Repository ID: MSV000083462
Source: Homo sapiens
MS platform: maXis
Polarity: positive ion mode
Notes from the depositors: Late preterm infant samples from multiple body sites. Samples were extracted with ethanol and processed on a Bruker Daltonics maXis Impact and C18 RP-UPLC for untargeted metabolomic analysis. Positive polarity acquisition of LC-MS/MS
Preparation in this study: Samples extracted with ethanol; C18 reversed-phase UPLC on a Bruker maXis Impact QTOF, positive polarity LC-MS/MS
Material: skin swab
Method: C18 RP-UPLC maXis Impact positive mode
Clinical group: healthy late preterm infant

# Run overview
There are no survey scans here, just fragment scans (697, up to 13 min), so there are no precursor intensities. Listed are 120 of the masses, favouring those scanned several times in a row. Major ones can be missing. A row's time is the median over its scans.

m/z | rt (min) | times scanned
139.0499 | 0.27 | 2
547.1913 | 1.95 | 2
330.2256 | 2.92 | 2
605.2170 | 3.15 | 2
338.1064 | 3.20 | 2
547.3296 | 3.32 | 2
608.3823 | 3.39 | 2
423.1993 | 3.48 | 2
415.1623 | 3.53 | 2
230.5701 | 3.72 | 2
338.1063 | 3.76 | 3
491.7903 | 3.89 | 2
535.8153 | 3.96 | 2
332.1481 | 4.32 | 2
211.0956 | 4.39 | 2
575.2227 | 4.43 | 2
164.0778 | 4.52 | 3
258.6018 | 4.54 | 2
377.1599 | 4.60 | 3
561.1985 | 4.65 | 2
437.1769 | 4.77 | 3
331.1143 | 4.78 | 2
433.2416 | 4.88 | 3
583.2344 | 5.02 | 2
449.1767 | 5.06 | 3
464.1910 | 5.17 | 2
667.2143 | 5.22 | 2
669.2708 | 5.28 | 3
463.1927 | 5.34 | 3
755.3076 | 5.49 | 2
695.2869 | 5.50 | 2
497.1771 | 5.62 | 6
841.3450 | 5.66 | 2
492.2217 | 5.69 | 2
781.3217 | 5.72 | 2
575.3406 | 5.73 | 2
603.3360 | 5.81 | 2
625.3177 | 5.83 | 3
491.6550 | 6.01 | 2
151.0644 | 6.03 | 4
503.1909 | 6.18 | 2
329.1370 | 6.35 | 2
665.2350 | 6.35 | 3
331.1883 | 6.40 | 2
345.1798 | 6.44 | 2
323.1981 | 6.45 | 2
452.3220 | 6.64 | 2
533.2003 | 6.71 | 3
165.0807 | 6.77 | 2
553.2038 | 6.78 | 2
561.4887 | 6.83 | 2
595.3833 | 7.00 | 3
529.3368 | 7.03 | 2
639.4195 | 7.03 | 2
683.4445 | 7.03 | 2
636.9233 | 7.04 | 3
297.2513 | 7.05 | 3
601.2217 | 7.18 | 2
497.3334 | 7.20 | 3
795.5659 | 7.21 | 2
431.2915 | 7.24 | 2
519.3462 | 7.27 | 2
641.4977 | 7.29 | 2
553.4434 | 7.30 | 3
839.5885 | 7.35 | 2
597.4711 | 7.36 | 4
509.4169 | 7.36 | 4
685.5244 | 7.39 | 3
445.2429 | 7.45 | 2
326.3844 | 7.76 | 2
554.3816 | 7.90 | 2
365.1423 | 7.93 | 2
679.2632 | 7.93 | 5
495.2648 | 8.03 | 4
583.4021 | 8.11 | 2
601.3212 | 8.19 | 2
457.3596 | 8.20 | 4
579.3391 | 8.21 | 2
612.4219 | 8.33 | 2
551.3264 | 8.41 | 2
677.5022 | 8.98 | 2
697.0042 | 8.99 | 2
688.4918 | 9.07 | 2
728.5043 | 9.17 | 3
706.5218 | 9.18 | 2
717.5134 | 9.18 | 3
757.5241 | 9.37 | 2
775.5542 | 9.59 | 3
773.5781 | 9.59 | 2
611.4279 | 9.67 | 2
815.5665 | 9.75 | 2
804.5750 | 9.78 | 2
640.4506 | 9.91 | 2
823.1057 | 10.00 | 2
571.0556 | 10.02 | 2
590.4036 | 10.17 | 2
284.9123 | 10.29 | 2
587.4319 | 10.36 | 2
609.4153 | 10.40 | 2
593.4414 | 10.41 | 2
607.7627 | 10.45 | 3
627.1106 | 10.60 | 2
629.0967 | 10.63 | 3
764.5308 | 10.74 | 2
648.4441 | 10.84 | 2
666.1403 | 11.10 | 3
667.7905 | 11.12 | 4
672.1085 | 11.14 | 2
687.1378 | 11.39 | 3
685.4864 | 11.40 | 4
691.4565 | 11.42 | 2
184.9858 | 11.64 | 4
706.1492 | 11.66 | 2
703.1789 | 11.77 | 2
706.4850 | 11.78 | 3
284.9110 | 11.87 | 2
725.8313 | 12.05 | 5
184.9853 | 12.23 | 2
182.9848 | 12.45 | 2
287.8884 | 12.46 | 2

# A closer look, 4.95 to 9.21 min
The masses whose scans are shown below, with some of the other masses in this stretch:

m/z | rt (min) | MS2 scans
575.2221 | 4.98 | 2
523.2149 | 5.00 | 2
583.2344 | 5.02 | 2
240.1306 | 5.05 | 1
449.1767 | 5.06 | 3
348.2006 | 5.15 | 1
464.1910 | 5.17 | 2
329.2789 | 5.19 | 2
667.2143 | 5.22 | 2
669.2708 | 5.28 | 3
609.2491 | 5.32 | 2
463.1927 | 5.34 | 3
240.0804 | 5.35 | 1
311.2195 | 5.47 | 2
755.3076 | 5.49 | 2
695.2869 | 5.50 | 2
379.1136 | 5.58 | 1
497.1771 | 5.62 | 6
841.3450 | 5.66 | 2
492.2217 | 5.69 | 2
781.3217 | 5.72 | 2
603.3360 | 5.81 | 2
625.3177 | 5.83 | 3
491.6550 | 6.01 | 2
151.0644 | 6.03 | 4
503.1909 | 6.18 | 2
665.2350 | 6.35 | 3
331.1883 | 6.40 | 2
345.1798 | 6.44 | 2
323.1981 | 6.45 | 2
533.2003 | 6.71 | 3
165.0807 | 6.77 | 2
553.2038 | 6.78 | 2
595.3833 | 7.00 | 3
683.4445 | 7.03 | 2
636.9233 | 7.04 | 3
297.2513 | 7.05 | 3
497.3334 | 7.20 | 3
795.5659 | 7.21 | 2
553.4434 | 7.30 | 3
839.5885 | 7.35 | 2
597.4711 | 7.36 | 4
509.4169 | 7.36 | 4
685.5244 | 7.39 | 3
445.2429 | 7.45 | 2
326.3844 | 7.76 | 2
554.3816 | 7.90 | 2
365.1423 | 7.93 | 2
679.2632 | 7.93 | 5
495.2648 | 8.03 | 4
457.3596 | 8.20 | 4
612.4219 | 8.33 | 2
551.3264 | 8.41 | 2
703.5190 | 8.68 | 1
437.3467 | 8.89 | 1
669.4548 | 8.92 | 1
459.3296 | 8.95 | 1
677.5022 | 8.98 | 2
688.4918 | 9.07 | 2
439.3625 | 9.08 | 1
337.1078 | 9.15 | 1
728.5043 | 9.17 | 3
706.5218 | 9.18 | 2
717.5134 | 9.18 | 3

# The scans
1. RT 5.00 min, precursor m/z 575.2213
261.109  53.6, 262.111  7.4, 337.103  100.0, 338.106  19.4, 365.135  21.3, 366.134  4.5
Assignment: Tentative composition C31H36NaO9+.
Peak assignments: m/z 337.103 C18H18NaO5+; m/z 261.109 C13H18NaO4+

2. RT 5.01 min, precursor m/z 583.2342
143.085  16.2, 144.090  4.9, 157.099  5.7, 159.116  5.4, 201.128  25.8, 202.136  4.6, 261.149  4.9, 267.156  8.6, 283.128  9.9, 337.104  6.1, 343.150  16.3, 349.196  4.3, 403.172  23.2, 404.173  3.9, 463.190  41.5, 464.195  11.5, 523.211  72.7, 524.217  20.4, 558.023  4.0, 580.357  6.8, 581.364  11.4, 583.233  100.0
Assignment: Tentative composition C26H40NaO13+.
Peak assignments: m/z 583.233 precursor; m/z 523.211 C24H36NaO11+; m/z 463.190 C22H32NaO9+; m/z 403.172 C20H28NaO7+; m/z 349.196 C18H30NaO5+; m/z 343.150 C18H24NaO5+; m/z 283.128 C16H20NaO3+; m/z 267.156 C13H24NaO4+; m/z 201.128 C14H17O+

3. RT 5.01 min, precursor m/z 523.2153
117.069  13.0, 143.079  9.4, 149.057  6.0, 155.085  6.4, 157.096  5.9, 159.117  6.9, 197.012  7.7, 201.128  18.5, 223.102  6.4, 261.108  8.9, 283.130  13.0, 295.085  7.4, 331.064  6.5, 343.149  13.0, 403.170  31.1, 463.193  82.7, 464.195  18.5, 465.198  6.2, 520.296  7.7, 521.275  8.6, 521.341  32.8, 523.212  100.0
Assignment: Likely formula C24H36O11 ([M+Na]+, ion C24H36NaO11+).
Peak assignments: m/z 523.212 precursor; m/z 463.193 C22H32NaO9+; m/z 403.170 C20H28NaO7+; m/z 343.149 C18H24NaO5+; m/z 295.085 C14H15O7+; m/z 261.108 C13H18NaO4+; m/z 201.128 C14H17O+; m/z 159.117 C12H15+; m/z 149.057 C7H10NaO2+

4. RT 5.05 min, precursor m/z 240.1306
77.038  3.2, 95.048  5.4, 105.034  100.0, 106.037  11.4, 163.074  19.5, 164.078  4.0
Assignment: Likely formula C13H18O4 ([M+H]+, ion C13H19O4+). Likely class: Benzene and substituted derivatives. What was isolated is the M+1 isotope of that ion.

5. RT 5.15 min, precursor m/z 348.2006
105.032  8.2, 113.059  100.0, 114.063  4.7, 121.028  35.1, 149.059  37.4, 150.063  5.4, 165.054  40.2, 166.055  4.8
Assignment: Likely Tetraethylene glycol dimethacrylate, C=C(C)C(=O)OCCOCCOCCOCCOC(=O)C(=C)C (C16H26O7, [M+NH4]+).
Peak assignments: m/z 165.054 C9H9O3+; m/z 149.059 C9H9O2+; m/z 121.028 C7H5O2+; m/z 113.059 C6H9O2+ from *CCOC(=O)C(=C)C; m/z 105.032 C7H5O+
Structure candidates for C16H26O7 [M+NH4]+, most likely first: Tetraethylene glycol dimethacrylate, C=C(C)C(=O)OCCOCCOCCOCCOC(=O)C(=C)C (76%); other (24%)

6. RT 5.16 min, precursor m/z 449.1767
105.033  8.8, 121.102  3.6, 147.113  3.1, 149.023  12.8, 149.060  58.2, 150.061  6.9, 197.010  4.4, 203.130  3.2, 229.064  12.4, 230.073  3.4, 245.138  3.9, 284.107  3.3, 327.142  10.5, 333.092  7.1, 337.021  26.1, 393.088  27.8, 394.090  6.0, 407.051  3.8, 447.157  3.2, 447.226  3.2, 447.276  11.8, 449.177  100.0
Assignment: Tentative composition C21H30NaO9+. A better scan would help confirm this.
Peak assignments: m/z 449.177 precursor; m/z 333.092 C15H18NaO7+; m/z 203.130 C10H19O4+; m/z 197.010 C8H5O6+; m/z 149.060 C9H9O2+; m/z 149.023 C8H5O3+; m/z 121.102 C9H13+; m/z 105.033 C7H5O+

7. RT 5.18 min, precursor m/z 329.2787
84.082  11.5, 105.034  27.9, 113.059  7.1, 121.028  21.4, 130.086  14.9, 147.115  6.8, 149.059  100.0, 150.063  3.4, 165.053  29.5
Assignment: Likely formula C18H36N2O3 ([M+H]+, ion C18H37N2O3+). Likely class: Carboxylic acids and derivatives.
Peak assignments: m/z 149.059 C9H9O2+; m/z 147.115 C11H15+; m/z 130.086 C6H12NO2+; m/z 121.028 C7H5O2+; m/z 113.059 C6H9O2+; m/z 105.034 C7H5O+; m/z 84.082 C5H10N+
Structure candidates for C18H36N2O3 [M+H]+, most likely first: Lauroyl Lysine, CCCCCCCCCCCC(=O)NCCCCC(N)C(=O)O (9%); Lys-C12:0, CCCCCCCCCCCC(=O)NC(CCCCN)C(=O)O (7%); other (84%)

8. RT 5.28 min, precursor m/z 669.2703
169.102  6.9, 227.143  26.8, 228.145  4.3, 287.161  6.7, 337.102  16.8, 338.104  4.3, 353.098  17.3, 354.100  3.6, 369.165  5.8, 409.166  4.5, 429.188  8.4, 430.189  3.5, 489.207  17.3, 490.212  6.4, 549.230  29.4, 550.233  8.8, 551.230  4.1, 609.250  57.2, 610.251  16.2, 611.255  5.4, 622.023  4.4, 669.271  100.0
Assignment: Tentative composition C30H46NaO15+.
Peak assignments: m/z 669.271 precursor; m/z 609.250 C28H42NaO13+; m/z 489.207 C24H34NaO9+; m/z 429.188 C22H30NaO7+; m/z 409.166 C15H30NaO11+; m/z 369.165 C20H26NaO5+; m/z 169.102 C13H13+

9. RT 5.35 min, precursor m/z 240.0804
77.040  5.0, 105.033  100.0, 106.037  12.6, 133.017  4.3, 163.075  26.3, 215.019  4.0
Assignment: Tentative formulas, best first: C12H15ClNO2+, score 0.11.

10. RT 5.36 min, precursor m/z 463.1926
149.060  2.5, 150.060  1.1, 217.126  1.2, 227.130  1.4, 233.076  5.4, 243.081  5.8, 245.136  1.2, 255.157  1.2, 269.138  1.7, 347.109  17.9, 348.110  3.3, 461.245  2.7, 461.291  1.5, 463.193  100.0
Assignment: Tentative composition C22H32NaO9+.
Peak assignments: m/z 463.193 precursor; m/z 347.109 C16H20NaO7+; m/z 233.076 C11H14NaO4+; m/z 227.130 C12H19O4+; m/z 149.060 C9H9O2+

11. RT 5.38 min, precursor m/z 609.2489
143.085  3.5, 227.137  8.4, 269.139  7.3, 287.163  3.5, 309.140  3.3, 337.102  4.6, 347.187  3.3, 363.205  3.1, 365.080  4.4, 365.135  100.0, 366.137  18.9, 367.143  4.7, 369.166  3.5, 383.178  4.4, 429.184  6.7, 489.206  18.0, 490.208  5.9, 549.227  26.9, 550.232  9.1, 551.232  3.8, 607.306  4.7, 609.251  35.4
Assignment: Ion formula C28H42NaO13+; adduct and structure open. A better scan would help confirm this. Much of the strong signal is not assigned to this ion.

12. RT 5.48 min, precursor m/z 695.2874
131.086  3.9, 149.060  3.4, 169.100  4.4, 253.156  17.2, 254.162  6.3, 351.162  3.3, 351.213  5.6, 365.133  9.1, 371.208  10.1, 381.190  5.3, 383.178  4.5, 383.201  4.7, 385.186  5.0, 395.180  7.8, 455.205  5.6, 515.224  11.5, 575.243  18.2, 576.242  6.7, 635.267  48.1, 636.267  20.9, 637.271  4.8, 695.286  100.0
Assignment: Tentative composition C32H48NaO15+.
Peak assignments: m/z 695.286 precursor; m/z 635.267 C30H44NaO13+; m/z 575.243 C28H40NaO11+; m/z 515.224 C26H36NaO9+; m/z 455.205 C24H32NaO7+; m/z 395.180 C22H28NaO5+; m/z 383.201 C18H32NaO7+; m/z 253.156 C16H22NaO+; m/z 149.060 C9H9O2+; m/z 131.086 C10H11+

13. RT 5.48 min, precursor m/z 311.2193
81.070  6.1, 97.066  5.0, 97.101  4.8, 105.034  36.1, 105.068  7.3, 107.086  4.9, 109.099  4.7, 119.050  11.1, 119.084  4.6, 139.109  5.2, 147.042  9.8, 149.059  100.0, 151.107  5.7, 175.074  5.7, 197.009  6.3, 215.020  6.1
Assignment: Ion formula C18H31O4+; adduct and structure open. A better scan would help confirm this.
Peak assignments: m/z 149.059 C9H9O2+; m/z 119.084 C9H11+; m/z 119.050 C8H7O+; m/z 107.086 C8H11+; m/z 105.034 C7H5O+; m/z 97.101 C7H13+; m/z 97.066 C6H9O+; m/z 81.070 C6H9+

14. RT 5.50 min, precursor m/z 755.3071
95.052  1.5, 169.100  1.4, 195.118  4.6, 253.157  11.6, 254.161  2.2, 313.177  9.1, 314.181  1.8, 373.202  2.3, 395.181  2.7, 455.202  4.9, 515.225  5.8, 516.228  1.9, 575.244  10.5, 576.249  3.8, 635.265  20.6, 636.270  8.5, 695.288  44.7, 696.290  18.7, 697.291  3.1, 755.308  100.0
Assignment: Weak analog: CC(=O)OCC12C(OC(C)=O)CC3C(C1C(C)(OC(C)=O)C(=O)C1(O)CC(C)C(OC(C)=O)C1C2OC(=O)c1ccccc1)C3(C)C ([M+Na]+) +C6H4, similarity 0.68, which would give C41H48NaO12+. Precursor loses C2H4O2 to 695.288, C6H12O6 to 575.244.

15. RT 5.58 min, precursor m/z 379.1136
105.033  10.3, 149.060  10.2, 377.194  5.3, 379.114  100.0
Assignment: Tentative composition C20H20NaO6+. A better scan would help confirm this.
Peak assignments: m/z 379.114 precursor; m/z 149.060 C9H9O2+

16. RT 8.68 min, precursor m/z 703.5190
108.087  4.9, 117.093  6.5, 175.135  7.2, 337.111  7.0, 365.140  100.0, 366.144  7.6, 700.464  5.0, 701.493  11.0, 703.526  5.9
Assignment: Tentative formulas, best first: C42H71O8+, score 0.18.

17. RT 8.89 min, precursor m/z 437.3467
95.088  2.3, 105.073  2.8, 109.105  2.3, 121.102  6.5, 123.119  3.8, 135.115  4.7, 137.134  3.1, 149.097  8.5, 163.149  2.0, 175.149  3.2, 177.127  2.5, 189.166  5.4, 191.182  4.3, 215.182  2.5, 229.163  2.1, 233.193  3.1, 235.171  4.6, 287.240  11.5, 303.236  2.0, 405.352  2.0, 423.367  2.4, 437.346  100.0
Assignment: Ion formula C30H45O2+; adduct and structure open. Likely class: Prenol lipids. A better scan would help confirm this.
Peak assignments: m/z 437.346 precursor; m/z 303.236 C20H31O2+; m/z 287.240 C20H31O+; m/z 235.171 C15H23O2+; m/z 233.193 C16H25O+; m/z 215.182 C16H23+; m/z 191.182 C14H23+; m/z 189.166 C14H21+; m/z 177.127 C12H17O+; m/z 175.149 C13H19+; m/z 163.149 C12H19+; m/z 149.097 C10H13O+; m/z 137.134 C10H17+; m/z 135.115 C10H15+; m/z 123.119 C9H15+; m/z 121.102 C9H13+
Structure candidates for C30H44O2 [M+H]+, most likely first: CC1CCC2(C)CCC3(C)C(=CC(=O)C4C5(C)C=CC(=O)C(C)(C)C5CCC43C)C2C1C (in silico) (5%); CC1(C)CCC2(C)CCC3(C)C(=CC(=O)C4C5(C)C=CC(=O)C(C)(C)C5CCC43C)C2C1 (in silico) (5%); other (90%)

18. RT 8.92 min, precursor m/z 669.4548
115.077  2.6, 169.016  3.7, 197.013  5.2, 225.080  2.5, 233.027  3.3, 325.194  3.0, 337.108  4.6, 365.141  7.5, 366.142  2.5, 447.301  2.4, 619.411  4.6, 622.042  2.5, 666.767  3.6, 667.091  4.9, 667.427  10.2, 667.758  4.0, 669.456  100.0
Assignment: Tentative composition C35H67NaO8P+. This ion alone may not settle the call.

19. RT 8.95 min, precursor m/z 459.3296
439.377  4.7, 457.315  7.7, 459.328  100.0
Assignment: Tentative composition C30H44NaO2+. This ion alone may not settle the call.

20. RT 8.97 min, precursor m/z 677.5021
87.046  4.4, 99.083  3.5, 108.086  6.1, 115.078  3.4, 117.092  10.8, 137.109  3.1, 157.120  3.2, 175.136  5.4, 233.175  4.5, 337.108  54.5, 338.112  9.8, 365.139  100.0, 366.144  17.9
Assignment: Tentative composition C37H70N2NaO7+. A better scan would help confirm this.

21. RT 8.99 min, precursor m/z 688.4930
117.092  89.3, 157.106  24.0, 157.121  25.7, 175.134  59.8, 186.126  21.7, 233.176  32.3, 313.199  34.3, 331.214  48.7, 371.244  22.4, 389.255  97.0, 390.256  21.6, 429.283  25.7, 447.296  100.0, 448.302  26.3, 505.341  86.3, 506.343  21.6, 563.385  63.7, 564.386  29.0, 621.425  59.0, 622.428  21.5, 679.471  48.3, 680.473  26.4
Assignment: Tentative composition C37H70NO10+. This ion alone may not settle the call.
Peak assignments: m/z 563.385 C29H55O10+; m/z 505.341 C26H49O9+; m/z 447.296 C23H43O8+; m/z 429.283 C23H41O7+; m/z 389.255 C20H37O7+; m/z 371.244 C20H35O6+; m/z 331.214 C17H31O6+; m/z 233.176 C12H25O4+; m/z 175.134 C9H19O3+; m/z 157.121 C9H17O2+; m/z 117.092 C6H13O2+

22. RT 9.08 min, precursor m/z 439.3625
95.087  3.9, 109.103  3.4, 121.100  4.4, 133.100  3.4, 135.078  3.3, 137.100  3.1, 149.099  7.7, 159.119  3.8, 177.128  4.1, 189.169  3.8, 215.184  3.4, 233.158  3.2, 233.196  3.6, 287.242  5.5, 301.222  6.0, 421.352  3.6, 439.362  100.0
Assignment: Ion formula C30H47O2+; adduct and structure open. A better scan would help confirm this.

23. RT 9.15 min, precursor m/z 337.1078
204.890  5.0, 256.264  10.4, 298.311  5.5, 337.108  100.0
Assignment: Tentative composition C20H17O5+.

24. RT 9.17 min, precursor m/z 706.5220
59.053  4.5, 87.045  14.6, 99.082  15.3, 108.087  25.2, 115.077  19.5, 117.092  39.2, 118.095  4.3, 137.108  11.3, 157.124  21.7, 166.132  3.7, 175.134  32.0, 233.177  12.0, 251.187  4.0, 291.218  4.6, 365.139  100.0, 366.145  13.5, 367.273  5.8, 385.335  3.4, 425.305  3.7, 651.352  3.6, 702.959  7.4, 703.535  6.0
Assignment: Tentative composition C41H73NO6P+. This ion alone may not settle the call.
Peak assignments: m/z 175.134 C9H19O3+; m/z 157.124 C9H17O2+; m/z 117.092 C6H13O2+; m/z 115.077 C6H11O2+; m/z 99.082 C6H11O+; m/z 87.045 C4H7O2+

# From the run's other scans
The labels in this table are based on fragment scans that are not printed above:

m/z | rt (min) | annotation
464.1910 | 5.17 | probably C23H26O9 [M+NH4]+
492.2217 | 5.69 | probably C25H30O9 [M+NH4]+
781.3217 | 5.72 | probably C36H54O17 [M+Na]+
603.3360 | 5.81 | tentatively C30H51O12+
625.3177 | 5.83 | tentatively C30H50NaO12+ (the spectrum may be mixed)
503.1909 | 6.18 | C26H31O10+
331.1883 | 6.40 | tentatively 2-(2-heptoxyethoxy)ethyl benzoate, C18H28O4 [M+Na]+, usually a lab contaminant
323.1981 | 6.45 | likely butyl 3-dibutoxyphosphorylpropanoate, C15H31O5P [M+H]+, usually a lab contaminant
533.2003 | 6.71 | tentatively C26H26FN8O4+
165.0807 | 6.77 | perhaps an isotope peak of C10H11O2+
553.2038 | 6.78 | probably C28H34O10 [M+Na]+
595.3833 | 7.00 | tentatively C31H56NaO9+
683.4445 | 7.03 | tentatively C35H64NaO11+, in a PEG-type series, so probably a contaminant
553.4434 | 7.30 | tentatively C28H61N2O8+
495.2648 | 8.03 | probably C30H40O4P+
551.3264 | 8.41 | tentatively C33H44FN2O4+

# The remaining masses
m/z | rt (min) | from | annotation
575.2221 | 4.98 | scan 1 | tentatively C31H36NaO9+
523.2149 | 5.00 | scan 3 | probably C24H36O11 [M+Na]+
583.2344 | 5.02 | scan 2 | tentatively C26H40NaO13+
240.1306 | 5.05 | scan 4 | perhaps an isotope peak of C13H19O4+
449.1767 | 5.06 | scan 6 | tentatively C21H30NaO9+
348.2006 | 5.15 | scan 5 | likely Tetraethylene glycol dimethacrylate, C16H26O7 [M+NH4]+, usually a lab contaminant
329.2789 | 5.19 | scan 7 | probably C18H36N2O3 [M+H]+
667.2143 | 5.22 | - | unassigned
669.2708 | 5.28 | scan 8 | tentatively C30H46NaO15+
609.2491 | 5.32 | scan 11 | probably C28H42NaO13+ (the spectrum may be mixed)
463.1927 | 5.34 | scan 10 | tentatively C22H32NaO9+
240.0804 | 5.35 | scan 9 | unassigned
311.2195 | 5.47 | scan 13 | probably C18H31O4+
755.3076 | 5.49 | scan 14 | unassigned
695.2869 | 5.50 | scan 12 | tentatively C32H48NaO15+
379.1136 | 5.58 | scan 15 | tentatively C20H20NaO6+
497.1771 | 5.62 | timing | probably [M+Na]+ of the molecule that gives 492.2217 (C25H30O9)
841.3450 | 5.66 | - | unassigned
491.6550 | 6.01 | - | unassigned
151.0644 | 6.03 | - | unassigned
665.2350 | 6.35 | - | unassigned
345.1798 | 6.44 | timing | probably [M+Na]+ of the molecule that gives 323.1981 (likely butyl 3-dibutoxyphosphorylpropanoate), usually a lab contaminant
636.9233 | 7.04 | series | likely an ethoxylated polymer, in a series with steps of C2H4O
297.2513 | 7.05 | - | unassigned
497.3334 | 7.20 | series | likely an ethoxylated polymer, in a series with steps of C2H4O
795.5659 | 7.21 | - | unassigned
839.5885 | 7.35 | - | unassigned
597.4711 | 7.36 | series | likely an ethoxylated polymer, in a series with steps of C2H4O
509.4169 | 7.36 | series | likely an ethoxylated polymer, in a series with steps of C2H4O
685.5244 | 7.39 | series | likely an ethoxylated polymer, in a series with steps of C2H4O
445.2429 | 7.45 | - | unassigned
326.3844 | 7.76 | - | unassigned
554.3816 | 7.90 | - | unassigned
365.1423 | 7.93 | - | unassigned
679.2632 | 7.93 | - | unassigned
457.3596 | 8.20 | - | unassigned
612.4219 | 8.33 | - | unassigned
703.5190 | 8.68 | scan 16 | unassigned
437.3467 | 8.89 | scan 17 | probably C30H45O2+
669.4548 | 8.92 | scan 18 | tentatively C35H67NaO8P+
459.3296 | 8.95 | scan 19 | tentatively C30H44NaO2+
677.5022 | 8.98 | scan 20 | tentatively C37H70N2NaO7+
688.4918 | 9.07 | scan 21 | tentatively C37H70NO10+
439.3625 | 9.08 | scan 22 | probably C30H47O2+
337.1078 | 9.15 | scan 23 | tentatively C20H17O5+
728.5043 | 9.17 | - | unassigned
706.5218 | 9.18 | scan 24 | tentatively C41H73NO6P+
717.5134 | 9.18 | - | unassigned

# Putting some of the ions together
- At 5.69 min, 2 masses probably come from one molecule, C25H30O9: 492.2217 [M+NH4]+ and 497.1771 [M+Na]+.
- At 6.45 min, 2 masses probably come from one molecule, likely butyl 3-dibutoxyphosphorylpropanoate (C15H31O5P), usually a lab contaminant: 323.1981 [M+H]+ and 345.1798 [M+Na]+.